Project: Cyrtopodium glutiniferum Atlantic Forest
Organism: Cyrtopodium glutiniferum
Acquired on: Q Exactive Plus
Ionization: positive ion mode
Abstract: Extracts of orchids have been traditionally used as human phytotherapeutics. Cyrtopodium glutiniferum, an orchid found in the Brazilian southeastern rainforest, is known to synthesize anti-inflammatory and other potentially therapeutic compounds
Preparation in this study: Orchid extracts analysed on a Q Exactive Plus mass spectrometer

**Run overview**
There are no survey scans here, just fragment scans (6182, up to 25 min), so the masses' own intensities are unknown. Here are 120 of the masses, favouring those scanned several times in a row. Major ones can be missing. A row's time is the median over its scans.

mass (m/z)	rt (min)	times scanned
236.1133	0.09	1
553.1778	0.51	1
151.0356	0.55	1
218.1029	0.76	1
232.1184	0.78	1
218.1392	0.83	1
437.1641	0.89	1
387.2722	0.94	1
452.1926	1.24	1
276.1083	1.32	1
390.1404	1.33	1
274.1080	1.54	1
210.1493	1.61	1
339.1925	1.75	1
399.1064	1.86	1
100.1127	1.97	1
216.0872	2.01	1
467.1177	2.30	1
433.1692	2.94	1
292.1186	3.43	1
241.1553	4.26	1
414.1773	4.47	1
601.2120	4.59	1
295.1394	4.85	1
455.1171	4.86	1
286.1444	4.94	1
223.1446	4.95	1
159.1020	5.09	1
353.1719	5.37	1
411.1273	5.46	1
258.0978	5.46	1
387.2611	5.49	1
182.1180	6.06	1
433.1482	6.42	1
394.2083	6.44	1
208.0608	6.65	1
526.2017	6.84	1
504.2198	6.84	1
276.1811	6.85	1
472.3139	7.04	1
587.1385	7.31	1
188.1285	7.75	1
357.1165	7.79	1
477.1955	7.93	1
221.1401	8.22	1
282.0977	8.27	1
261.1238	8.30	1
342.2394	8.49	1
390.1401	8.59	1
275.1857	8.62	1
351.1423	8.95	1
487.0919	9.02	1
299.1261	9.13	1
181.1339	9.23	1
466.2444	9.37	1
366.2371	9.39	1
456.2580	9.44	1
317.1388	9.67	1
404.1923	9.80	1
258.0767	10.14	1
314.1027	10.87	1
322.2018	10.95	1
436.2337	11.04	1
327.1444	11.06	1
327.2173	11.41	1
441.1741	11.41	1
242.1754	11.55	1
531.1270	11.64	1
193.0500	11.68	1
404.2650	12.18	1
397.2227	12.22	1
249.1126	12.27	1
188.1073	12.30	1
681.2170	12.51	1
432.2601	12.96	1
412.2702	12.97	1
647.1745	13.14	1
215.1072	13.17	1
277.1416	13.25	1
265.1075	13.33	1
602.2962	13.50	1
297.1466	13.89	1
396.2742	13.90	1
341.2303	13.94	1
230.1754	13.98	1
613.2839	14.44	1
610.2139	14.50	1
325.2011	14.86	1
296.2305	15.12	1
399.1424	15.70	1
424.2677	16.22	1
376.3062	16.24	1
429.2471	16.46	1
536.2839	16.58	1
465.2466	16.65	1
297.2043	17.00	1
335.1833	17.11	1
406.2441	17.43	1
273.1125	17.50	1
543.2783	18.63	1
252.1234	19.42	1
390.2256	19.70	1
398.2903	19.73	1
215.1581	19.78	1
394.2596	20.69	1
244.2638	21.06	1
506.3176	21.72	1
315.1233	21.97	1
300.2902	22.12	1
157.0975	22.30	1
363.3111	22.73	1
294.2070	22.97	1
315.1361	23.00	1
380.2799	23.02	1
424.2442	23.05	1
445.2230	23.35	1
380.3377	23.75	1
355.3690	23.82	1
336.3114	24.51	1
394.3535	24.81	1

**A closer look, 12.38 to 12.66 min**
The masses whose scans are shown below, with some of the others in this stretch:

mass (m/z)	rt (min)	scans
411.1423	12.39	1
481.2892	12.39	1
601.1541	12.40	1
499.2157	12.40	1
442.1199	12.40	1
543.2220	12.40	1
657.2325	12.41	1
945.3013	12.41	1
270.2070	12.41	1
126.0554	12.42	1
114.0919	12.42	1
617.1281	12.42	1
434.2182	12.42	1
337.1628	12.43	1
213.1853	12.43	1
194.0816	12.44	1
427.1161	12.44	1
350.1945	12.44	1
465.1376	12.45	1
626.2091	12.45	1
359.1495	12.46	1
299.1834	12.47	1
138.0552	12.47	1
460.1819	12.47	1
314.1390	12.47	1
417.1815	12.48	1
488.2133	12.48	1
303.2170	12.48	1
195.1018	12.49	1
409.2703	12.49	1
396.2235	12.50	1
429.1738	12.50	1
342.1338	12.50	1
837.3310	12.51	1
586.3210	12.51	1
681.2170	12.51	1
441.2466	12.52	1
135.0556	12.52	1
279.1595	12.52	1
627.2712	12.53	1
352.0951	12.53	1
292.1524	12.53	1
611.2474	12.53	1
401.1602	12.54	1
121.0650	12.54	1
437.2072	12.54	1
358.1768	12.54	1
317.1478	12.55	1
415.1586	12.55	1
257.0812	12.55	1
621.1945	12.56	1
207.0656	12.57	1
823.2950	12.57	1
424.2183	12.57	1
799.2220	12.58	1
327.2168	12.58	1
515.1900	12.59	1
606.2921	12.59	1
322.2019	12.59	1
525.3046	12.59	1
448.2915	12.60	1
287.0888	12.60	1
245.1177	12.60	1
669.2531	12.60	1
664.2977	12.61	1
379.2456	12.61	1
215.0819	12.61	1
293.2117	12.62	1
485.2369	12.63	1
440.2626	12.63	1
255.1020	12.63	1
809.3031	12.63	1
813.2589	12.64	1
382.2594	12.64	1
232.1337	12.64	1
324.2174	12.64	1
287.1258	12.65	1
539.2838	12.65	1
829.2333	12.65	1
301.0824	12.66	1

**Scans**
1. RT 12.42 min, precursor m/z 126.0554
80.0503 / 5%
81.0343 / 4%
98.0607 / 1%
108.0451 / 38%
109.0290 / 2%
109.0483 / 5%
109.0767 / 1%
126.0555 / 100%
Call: The ion is C6H8NO2+. Estimated probability 1.00.
Assigned peaks:
  80.0503 C5H6N+ loss of CH2O2
  81.0343 C5H5O+ loss of CH3NO
  108.0451 C6H6NO+ loss of H2O
  109.0290 C6H5O2+ loss of NH3
  126.0555 C6H8NO2+ (precursor)

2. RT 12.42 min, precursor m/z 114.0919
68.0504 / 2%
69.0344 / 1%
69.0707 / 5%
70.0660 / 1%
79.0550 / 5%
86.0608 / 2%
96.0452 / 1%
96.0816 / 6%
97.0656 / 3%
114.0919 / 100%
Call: The ion is C6H12NO+. Estimated probability 1.00.
Assigned peaks:
  68.0504 C4H6N+ loss of C2H6O
  69.0344 C4H5O+ loss of C2H7N
  69.0707 C5H9+ loss of CH3NO
  70.0660 C4H8N+ loss of C2H4O
  79.0550 C6H7+ loss of H2O + NH3
  86.0608 C4H8NO+ loss of C2H4
  96.0816 C6H10N+ loss of H2O
  97.0656 C6H9O+ loss of NH3
  114.0919 C6H12NO+ (precursor)

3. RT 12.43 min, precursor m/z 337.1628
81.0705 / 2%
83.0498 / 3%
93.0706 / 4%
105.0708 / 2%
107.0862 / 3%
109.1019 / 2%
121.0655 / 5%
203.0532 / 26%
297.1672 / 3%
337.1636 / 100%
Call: Ion C16H26NaO6+, likely [M+Na]+ of C16H26O6; structure open. Estimated probability 0.98.
Assigned peaks:
  81.0705 C6H9+
  83.0498 C5H7O+
  93.0706 C7H9+
  105.0708 C8H9+
  107.0862 C8H11+
  109.1019 C8H13+
  121.0655 C8H9O+
  203.0532 C6H12NaO6+
  337.1636 C16H26NaO6+ (precursor)

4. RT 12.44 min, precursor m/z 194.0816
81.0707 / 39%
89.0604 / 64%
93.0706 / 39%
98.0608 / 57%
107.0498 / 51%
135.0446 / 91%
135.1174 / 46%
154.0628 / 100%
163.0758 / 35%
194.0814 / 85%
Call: The ion is C10H12NO3+. Estimated probability 1.00.
Assigned peaks:
  81.0707 C6H9+
  89.0604 C4H9O2+
  93.0706 C7H9+
  98.0608 C5H8NO+ loss of C5H4O2
  107.0498 C7H7O+ loss of C3H5NO2
  135.0446 C8H7O2+ loss of C2H5NO
  154.0628 C8H10O3+•
  194.0814 C10H12NO3+ (precursor)

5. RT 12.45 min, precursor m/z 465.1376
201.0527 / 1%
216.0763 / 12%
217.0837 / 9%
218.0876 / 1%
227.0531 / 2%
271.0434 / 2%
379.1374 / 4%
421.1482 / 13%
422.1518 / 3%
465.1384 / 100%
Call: Ion C20H26NaO11+, likely [M+Na]+ of C20H26O11; structure open. Estimated probability 0.94.
Assigned peaks:
  201.0527 C10H10NaO3+
  216.0763 C11H13NaO3+•
  217.0837 C11H14NaO3+
  227.0531 C8H12NaO6+
  271.0434 C9H12NaO8+
  379.1374 C17H24NaO8+ loss of C3H2O3
  421.1482 C19H26NaO9+ loss of CO2
  465.1384 C20H26NaO11+ (precursor)
Chance of each structure for C20H26O11 [M+Na]+:
  CC=Cc1cc(OC)c(OC2OC(COC(=O)CC(=O)O)C(O)C(O)C2O)c(OC)c1 (in silico), p=18%
  not listed, p=82%

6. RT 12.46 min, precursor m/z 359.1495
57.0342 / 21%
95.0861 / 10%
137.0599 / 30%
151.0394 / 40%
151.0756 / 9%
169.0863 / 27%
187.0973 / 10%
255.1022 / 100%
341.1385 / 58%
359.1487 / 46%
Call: Ion C20H23O6+, likely [M+H]+ of C20H22O6; structure open. Estimated probability 0.77.
Assigned peaks:
  57.0342 C3H5O+
  95.0861 C7H11+
  137.0599 C8H9O2+
  151.0394 C8H7O3+
  151.0756 C9H11O2+
  169.0863 C9H13O3+
  187.0973 C9H15O4+
  255.1022 C16H15O3+
  359.1487 C20H23O6+ (precursor)
Chance of each structure for C20H22O6 [M+H]+:
  pinoresinol, COc1cc(C2OCC3C(c4ccc(O)c(OC)c4)OCC23)ccc1O, p=9%
  Dehydrodiconiferyl alcohol, COc1cc(C2Oc3c(OC)cc(C=CCO)cc3C2CO)ccc1O, p=9%
  not listed, p=82%

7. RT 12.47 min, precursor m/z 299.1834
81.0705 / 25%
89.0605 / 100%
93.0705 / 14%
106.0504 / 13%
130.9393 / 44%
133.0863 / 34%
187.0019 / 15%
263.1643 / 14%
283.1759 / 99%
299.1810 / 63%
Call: Neutral losses: 2 H2O to 263.1643. Small ions: 133.0863 C6H13O3+, 106.0504 C3H8NO3+, 93.0705 C7H9+, 89.0605 C4H9O2+, 81.0705 C6H9+. Possible markers: 133.0863 (polyethylene glycol unit), 89.0605 (polyethylene glycol unit). No confident formula. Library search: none.

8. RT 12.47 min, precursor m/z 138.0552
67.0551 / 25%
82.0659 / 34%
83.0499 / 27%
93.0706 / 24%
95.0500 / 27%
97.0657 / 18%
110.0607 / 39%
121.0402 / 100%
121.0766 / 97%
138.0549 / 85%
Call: Ion formula probably C7H8NO2+.

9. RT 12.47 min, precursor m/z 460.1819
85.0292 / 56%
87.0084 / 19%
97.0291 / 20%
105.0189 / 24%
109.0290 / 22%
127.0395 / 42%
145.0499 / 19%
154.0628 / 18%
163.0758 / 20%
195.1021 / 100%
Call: Appears at about the same time as scan 5, and the two masses fit one molecule, C20H26O11, as [M+Na]+ there and [M+NH4]+ here. That would make the ion C20H30NO11+.
Assigned peaks:
  85.0292 C4H5O2+
  87.0084 C3H3O3+
  97.0291 C5H5O2+
  105.0189 C3H5O4+
  109.0290 C6H5O2+
  127.0395 C6H7O3+
  145.0499 C6H9O4+
  154.0628 C8H10O3+•
  163.0758 C10H11O2+
  195.1021 C11H15O3+
Chance of each structure for C20H26O11 [M+NH4]+:
  C=CCc1cc(OC)c(OC2OC(COC(=O)CC(=O)O)C(O)C(O)C2O)c(OC)c1 (in silico), p=11%
  not listed, p=89%

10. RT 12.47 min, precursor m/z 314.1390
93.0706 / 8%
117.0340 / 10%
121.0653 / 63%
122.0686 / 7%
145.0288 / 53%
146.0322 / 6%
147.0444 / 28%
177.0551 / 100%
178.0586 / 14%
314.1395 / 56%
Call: [M+H]+, C18H19NO4, c1(O)ccc(CCNC(=O)C=Cc2ccc(O)c(OC)c2)cc1, feruloyltyramine [level 2]. (Benzenoids > Phenols).
Assigned peaks:
  93.0706 C7H9+
  117.0340 C8H5O+
  121.0653 C8H9O+
  145.0288 C9H5O2+
  177.0551 C10H9O3+ feruloyl acylium
  314.1395 C18H20NO4+ (precursor)

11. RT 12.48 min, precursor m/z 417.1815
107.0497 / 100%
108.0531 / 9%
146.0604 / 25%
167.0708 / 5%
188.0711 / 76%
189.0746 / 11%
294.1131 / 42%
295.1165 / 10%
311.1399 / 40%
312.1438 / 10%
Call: Ion C25H25N2O4+, likely [M+H]+ of C25H24N2O4; structure open. Estimated probability 0.95.
Assigned peaks:
  107.0497 C7H7O+
  146.0604 C9H8NO+
  167.0708 C9H11O3+
  188.0711 C11H10NO2+
  294.1131 C18H16NO3+
  311.1399 C18H19N2O3+

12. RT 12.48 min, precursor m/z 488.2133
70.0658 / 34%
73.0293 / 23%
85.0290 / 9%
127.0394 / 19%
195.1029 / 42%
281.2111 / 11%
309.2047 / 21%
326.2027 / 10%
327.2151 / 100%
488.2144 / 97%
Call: Small ions: 127.0394 C6H7O3+, 85.0290 C4H5O2+, 73.0293 C3H5O2+, 70.0658 C4H8N+. Possible markers: 70.0658 (proline immonium). No confident formula. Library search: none.

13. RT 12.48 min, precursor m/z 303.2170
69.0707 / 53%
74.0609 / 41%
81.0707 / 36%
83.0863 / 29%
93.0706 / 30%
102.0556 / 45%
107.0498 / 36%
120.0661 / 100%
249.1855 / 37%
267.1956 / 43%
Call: Ion C16H31O5+, likely [M+H]+ of C16H30O5; structure open. Estimated probability 0.77.
Assigned peaks:
  69.0707 C5H9+
  81.0707 C6H9+
  83.0863 C6H11+
  93.0706 C7H9+
  107.0498 C7H7O+
  249.1855 C16H25O2+ loss of 3 H2O

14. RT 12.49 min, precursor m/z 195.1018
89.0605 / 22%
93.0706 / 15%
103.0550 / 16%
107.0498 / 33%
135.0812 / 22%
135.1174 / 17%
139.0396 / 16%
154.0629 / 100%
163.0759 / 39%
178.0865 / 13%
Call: [M+H]+ of C11H14O3; probably Methoxyeugenol, C=CCc1cc(OC)c(O)c(OC)c1 or a near isomer. Estimated probability 0.74.
Assigned peaks:
  93.0706 C7H9+
  103.0550 C8H7+ loss of C3H8O3
  107.0498 C7H7O+ loss of C4H8O2
  135.0812 C9H11O+ loss of C2H4O2
  139.0396 C7H7O3+ loss of C4H8
  154.0629 C8H10O3+•
  163.0759 C10H11O2+ loss of CH4O
Chance of each structure for C11H14O3 [M+H]+:
  Methoxyeugenol, C=CCc1cc(OC)c(O)c(OC)c1, p=18%
  not listed, p=82%

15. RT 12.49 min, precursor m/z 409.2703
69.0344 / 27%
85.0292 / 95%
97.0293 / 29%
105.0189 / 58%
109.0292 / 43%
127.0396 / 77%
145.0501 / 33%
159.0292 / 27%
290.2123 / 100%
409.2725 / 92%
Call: Ion C22H37N2O5+, likely [M+H]+ of C22H36N2O5; structure open. Estimated probability 0.91.
Assigned peaks:
  69.0344 C4H5O+
  85.0292 C4H5O2+
  97.0293 C5H5O2+
  105.0189 C3H5O4+
  109.0292 C6H5O2+
  127.0396 C6H7O3+
  145.0501 C6H9O4+
  159.0292 C6H7O5+
  290.2123 C18H28NO2+
  409.2725 C22H37N2O5+ (precursor)

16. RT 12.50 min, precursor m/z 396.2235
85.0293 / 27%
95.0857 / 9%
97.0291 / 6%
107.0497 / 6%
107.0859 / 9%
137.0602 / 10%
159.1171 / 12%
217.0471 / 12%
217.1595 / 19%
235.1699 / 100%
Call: Small ions: 107.0859 C8H11+, 107.0497 C7H7O+, 97.0291 C5H5O2+, 95.0857 C7H11+, 85.0293 C4H5O2+. No confident formula. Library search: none.

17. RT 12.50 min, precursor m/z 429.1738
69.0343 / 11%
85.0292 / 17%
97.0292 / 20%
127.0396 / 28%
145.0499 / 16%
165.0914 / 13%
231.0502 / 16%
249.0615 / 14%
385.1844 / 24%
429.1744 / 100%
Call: Neutral losses: CO2 to 385.1844. Small ions: 127.0396 C6H7O3+, 97.0292 C5H5O2+, 85.0292 C4H5O2+, 69.0343 C4H5O+. No confident formula. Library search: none.

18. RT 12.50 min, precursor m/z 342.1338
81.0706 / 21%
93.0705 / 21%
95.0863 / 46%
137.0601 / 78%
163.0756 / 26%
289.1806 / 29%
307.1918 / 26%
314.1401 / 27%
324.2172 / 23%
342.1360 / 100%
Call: Neutral losses: CO to 314.1401. Small ions: 95.0863 C7H11+, 93.0705 C7H9+, 81.0706 C6H9+. No confident formula. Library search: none.

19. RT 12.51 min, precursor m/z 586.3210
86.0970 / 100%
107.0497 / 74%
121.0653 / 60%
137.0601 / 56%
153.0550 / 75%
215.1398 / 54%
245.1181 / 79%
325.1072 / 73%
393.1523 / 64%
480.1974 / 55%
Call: Ion formula probably C25H44N7O9+. The call may need more than this one scan. Estimated probability 0.55.
Assigned peaks:
  86.0970 C5H12N+
  107.0497 C7H7O+
  121.0653 C8H9O+
  137.0601 C8H9O2+
  153.0550 C8H9O3+
  215.1398 C10H19N2O3+
  245.1181 C15H17O3+
  393.1523 C13H23N5O9+•

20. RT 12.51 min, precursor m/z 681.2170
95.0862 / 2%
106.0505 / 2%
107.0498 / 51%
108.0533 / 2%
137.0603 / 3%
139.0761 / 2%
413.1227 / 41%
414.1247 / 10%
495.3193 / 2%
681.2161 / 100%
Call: Ion C33H38NaO14+, likely [M+Na]+ of C33H38O14; structure open. Estimated probability 0.96.
Assigned peaks:
  107.0498 C7H7O+
  137.0603 C8H9O2+
  413.1227 C20H22NaO8+
  681.2161 C33H38NaO14+ (precursor)

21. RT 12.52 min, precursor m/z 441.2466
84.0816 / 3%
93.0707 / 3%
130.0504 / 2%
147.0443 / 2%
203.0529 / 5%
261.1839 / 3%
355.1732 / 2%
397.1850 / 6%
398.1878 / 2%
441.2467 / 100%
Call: Neutral losses: C6H12O6 to 261.1839. Small ions: 130.0504 C5H8NO3+, 93.0707 C7H9+, 84.0816 C5H10N+. Possible markers: 84.0816 (lysine or pipecolate immonium). No confident formula. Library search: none.

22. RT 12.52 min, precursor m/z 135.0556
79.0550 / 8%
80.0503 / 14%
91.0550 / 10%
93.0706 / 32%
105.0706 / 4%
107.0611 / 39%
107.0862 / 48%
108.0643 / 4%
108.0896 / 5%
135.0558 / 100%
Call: Ion C7H7N2O+, likely [M+H]+ of C7H6N2O; structure open.

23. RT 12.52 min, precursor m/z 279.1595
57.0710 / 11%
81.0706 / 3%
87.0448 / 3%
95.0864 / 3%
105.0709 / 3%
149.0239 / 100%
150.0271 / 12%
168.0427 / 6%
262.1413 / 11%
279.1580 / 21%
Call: Ion C16H23O4+, likely [M+H]+ of C16H22O4; structure open. Estimated probability 0.96. Class: Benzene and substituted derivatives.
Assigned peaks:
  57.0710 C4H9+
  149.0239 C8H5O3+
  279.1580 C16H23O4+ (precursor)

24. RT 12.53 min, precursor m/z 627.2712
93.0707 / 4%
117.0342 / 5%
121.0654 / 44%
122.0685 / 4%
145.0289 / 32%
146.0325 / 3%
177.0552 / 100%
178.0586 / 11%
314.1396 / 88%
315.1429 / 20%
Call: Elutes with scan 10, and the two masses fit one molecule, C18H19NO4, as [M+H]+ there and [2M+H]+ here. So this ion is probably C36H39N2O8+.
Assigned peaks:
  117.0342 C8H5O+
  121.0654 C8H9O+
  145.0289 C9H5O2+
  177.0552 C10H9O3+
  314.1396 C18H20NO4+

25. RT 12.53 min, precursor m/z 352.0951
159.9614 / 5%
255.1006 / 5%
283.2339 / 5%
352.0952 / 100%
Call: Elutes with scan 10, and together they fit one molecule, C18H19NO4, as [M+H]+ there and [M+K]+ here. The ion is then C18H19KNO4+.

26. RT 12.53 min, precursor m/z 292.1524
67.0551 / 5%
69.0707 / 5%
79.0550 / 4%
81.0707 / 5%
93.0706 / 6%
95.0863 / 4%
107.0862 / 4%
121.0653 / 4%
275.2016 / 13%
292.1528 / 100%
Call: Ion C14H23NNaO4+, likely [M+Na]+ of C14H23NO4; structure open. This ion alone may not settle the call. Estimated probability 0.81.
Assigned peaks:
  67.0551 C5H7+
  69.0707 C5H9+
  79.0550 C6H7+
  81.0707 C6H9+
  93.0706 C7H9+
  95.0863 C7H11+
  107.0862 C8H11+
  121.0653 C8H9O+
  292.1528 C14H23NNaO4+ (precursor)

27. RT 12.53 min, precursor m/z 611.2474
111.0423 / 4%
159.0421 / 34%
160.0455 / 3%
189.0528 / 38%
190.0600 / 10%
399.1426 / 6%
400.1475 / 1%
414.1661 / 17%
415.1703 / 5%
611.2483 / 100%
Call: [M+Na]+ of C31H40O11; a weak lead is COc1cc(CC(CO)C(CO)Cc2cc(OC)c(O)c(OC)c2)ccc1OC(CO)C(O)c1ccc(O)c(CO)c1 or something close to it. Estimated probability 0.50.
Assigned peaks:
  111.0423 C4H8NaO2+
  159.0421 C8H8NaO2+
  189.0528 C9H10NaO3+
  399.1426 C20H24NaO7+
  414.1661 C21H27NaO7+•
  611.2483 C31H40NaO11+ (precursor)

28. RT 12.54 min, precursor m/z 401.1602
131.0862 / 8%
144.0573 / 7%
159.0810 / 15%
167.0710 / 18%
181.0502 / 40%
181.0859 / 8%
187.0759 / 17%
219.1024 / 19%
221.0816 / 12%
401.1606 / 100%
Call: Ion C22H25O7+, likely [M+H]+ of C22H24O7; structure open. Estimated probability 0.81.
Assigned peaks:
  131.0862 C10H11+
  144.0573 C10H8O+•
  159.0810 C11H11O+
  167.0710 C9H11O3+
  181.0502 C9H9O4+
  181.0859 C10H13O3+
  187.0759 C12H11O2+
  219.1024 C13H15O3+
  221.0816 C12H13O4+
  401.1606 C22H25O7+ (precursor)

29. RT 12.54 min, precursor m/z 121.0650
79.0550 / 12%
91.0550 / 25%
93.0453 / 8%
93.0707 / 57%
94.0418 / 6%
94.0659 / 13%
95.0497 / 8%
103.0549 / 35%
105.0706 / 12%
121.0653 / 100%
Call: The ion is C8H9O+. Estimated probability 1.00.
Assigned peaks:
  79.0550 C6H7+ loss of C2H2O
  91.0550 C7H7+ loss of CH2O
  93.0707 C7H9+ loss of CO
  94.0418 C6H6O+•
  95.0497 C6H7O+ loss of C2H2
  103.0549 C8H7+ loss of H2O
  121.0653 C8H9O+ (precursor)

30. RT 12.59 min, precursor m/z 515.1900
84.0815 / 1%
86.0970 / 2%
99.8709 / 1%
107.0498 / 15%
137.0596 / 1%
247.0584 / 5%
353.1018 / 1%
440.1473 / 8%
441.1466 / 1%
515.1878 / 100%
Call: Small ions: 107.0498 C7H7O+, 86.0970 C5H12N+, 84.0815 C5H10N+. No confident formula. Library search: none.

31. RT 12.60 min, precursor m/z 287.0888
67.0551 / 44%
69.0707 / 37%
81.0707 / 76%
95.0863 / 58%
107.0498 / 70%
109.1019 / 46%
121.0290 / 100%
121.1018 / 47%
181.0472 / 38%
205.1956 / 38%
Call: Ion formula probably C14H16NaO5+. This ion alone may not settle the call. Estimated probability 0.79.
Assigned peaks:
  67.0551 C5H7+
  69.0707 C5H9+
  81.0707 C6H9+
  95.0863 C7H11+
  107.0498 C7H7O+
  109.1019 C8H13+
  121.0290 C7H5O2+
  121.1018 C9H13+
  181.0472 C7H10NaO4+

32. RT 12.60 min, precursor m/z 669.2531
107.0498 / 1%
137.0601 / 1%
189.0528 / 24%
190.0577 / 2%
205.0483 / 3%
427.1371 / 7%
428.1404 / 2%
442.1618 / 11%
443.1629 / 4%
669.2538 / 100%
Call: Ion C33H42NaO13+, likely [M+Na]+ of C33H42O13; structure open. Estimated probability 0.96. Class: Furanoid lignans.
Assigned peaks:
  137.0601 C8H9O2+
  189.0528 C9H10NaO3+
  205.0483 C9H10NaO4+
  442.1618 C22H27NaO8+•
  669.2538 C33H42NaO13+ (precursor)
Chance of each structure for C33H42O13 [M+Na]+:
  COc1cc(CC2COC(c3cc(OC)c(OC(CO)C(O)c4cc(OC)c(O)c(OC)c4)c(OC)c3)C2CO)cc(OC)c1O (in silico), p=13%
  not listed, p=87%

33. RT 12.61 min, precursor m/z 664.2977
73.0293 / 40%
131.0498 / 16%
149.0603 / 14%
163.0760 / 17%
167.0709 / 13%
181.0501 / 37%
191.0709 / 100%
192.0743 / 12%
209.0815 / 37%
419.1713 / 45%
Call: Elutes with scan 32, and the two masses fit one molecule, C33H42O13, as [M+Na]+ there and [M+NH4]+ here. The ion is then C33H46NO13+.
Assigned peaks:
  73.0293 C3H5O2+
  131.0498 C9H7O+
  149.0603 C9H9O2+
  163.0760 C10H11O2+
  167.0709 C9H11O3+
  181.0501 C9H9O4+
  191.0709 C11H11O3+
  209.0815 C11H13O4+
  419.1713 C22H27O8+

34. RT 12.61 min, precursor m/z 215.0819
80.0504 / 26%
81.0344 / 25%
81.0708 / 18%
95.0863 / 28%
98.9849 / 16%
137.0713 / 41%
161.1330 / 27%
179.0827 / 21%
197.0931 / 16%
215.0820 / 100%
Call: The ion is C12H11N2O2+.

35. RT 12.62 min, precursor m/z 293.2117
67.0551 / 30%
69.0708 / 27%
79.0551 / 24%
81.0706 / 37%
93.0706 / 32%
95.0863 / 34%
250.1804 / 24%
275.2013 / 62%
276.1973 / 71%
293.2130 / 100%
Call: The ion is C18H29O3+. Estimated probability 0.99.
Assigned peaks:
  67.0551 C5H7+
  69.0708 C5H9+
  79.0551 C6H7+
  81.0706 C6H9+
  93.0706 C7H9+
  95.0863 C7H11+
  275.2013 C18H27O2+ loss of H2O
  293.2130 C18H29O3+ (precursor)

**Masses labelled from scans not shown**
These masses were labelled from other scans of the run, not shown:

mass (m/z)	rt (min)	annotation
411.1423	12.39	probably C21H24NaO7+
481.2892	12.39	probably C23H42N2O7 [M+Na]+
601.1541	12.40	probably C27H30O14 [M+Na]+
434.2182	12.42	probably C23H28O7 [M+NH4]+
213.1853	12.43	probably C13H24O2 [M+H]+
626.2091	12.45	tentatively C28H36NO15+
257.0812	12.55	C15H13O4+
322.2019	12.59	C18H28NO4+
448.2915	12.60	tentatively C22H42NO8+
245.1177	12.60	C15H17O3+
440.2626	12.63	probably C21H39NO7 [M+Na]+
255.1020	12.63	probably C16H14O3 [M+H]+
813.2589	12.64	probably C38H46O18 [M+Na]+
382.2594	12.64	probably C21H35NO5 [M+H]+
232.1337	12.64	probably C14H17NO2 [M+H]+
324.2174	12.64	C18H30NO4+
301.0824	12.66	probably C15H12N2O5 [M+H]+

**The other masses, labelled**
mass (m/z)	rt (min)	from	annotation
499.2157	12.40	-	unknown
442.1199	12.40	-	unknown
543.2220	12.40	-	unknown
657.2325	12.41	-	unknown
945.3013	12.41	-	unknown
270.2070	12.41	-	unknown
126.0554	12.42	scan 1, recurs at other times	C6H8NO2+ (perhaps background, or a peak's tail)
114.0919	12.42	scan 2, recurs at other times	C6H12NO+ (perhaps background, or a peak's tail)
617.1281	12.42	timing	probably [M+K]+ of the molecule that gives 601.1541 (C27H30O14)
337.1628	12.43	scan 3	probably C16H26O6 [M+Na]+
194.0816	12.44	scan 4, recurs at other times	C10H12NO3+ (perhaps background, or a peak's tail)
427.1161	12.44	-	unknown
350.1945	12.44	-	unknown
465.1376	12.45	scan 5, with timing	probably [M+Na]+ of the molecule that gives 460.1819 (C20H26O11)
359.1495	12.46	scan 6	probably C20H22O6 [M+H]+
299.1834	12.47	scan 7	unknown
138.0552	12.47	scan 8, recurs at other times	tentatively C7H8NO2+ (perhaps background, or a peak's tail)
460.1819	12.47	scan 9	probably C20H26O11 [M+NH4]+
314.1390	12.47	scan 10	putatively feruloyltyramine, C18H19NO4 [M+H]+
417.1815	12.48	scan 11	probably C25H24N2O4 [M+H]+
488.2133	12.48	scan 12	unknown
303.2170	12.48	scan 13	probably C16H30O5 [M+H]+
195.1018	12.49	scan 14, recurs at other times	likely Methoxyeugenol or an isomer, C11H14O3 [M+H]+ (perhaps background, or a peak's tail)
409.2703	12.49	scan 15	probably C22H36N2O5 [M+H]+
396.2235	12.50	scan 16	unknown
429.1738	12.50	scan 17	unknown
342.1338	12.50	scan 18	unknown
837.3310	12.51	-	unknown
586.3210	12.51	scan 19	tentatively C25H44N7O9+
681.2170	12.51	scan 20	probably C33H38O14 [M+Na]+
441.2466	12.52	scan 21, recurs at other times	unknown (perhaps background, or a peak's tail)
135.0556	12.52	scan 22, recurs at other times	probably C7H6N2O [M+H]+ (perhaps background, or a peak's tail)
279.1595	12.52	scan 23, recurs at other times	probably C16H22O4 [M+H]+ (perhaps background, or a peak's tail)
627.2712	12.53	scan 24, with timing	probably [2M+H]+ of the molecule that gives 314.1390 (putatively feruloyltyramine)
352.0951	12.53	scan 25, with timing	probably [M+K]+ of the molecule that gives 314.1390 (putatively feruloyltyramine)
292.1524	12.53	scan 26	probably C14H23NO4 [M+Na]+
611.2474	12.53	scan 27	tentatively COc1cc(CC(CO)C(CO)Cc2cc(OC)c(O)c(OC)c2)ccc1OC(CO)C(O)c1ccc(O)c(CO)c1 or an isomer, C31H40O11 [M+Na]+
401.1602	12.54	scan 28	probably C22H24O7 [M+H]+
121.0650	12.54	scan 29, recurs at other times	C8H9O+ (perhaps background, or a peak's tail)
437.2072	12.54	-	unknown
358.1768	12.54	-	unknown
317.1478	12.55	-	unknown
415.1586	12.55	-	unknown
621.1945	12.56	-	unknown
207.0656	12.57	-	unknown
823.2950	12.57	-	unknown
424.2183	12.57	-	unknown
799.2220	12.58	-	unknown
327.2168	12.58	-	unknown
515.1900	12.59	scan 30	unknown
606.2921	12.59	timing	probably [M+NH4]+ of the molecule that gives 611.2474 (C31H40O11)
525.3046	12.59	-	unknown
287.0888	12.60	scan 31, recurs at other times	tentatively C14H16NaO5+ (perhaps background, or a peak's tail)
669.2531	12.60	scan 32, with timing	probably [M+Na]+ of the molecule that gives 664.2977 (C33H42O13)
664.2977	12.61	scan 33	probably C33H42O13 [M+NH4]+
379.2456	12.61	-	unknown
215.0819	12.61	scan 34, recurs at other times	probably C12H11N2O2+ (perhaps background, or a peak's tail)
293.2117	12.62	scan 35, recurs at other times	C18H29O3+ (perhaps background, or a peak's tail)
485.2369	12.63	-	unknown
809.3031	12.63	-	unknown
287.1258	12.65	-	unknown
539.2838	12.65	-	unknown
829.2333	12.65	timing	probably [M+K]+ of the molecule that gives 813.2589 (C38H46O18)

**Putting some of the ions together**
- At 12.40 min, 2 masses probably come from one molecule, C27H30O14: 601.1541 [M+Na]+ and 617.1281 [M+K]+.
- At 12.47 min, 2 masses probably come from one molecule, C20H26O11: 460.1819 [M+NH4]+ and 465.1376 [M+Na]+.
- At 12.47 min, 3 masses probably come from one molecule, putatively feruloyltyramine (C18H19NO4): 314.1390 [M+H]+, 352.0951 [M+K]+ and 627.2712 [2M+H]+.
- At 12.53 min, 2 masses probably come from one molecule, tentatively COc1cc(CC(CO)C(CO)Cc2cc(OC)c(O)c(OC)c2)ccc1OC(CO)C(O)c1ccc(O)c(CO)c1 or an isomer (C31H40O11): 611.2474 [M+Na]+ and 606.2921 [M+NH4]+.
- At 12.61 min, 2 masses probably come from one molecule, C33H42O13: 664.2977 [M+NH4]+ and 669.2531 [M+Na]+.
- At 12.64 min, 2 masses probably come from one molecule, C38H46O18: 813.2589 [M+Na]+ and 829.2333 [M+K]+.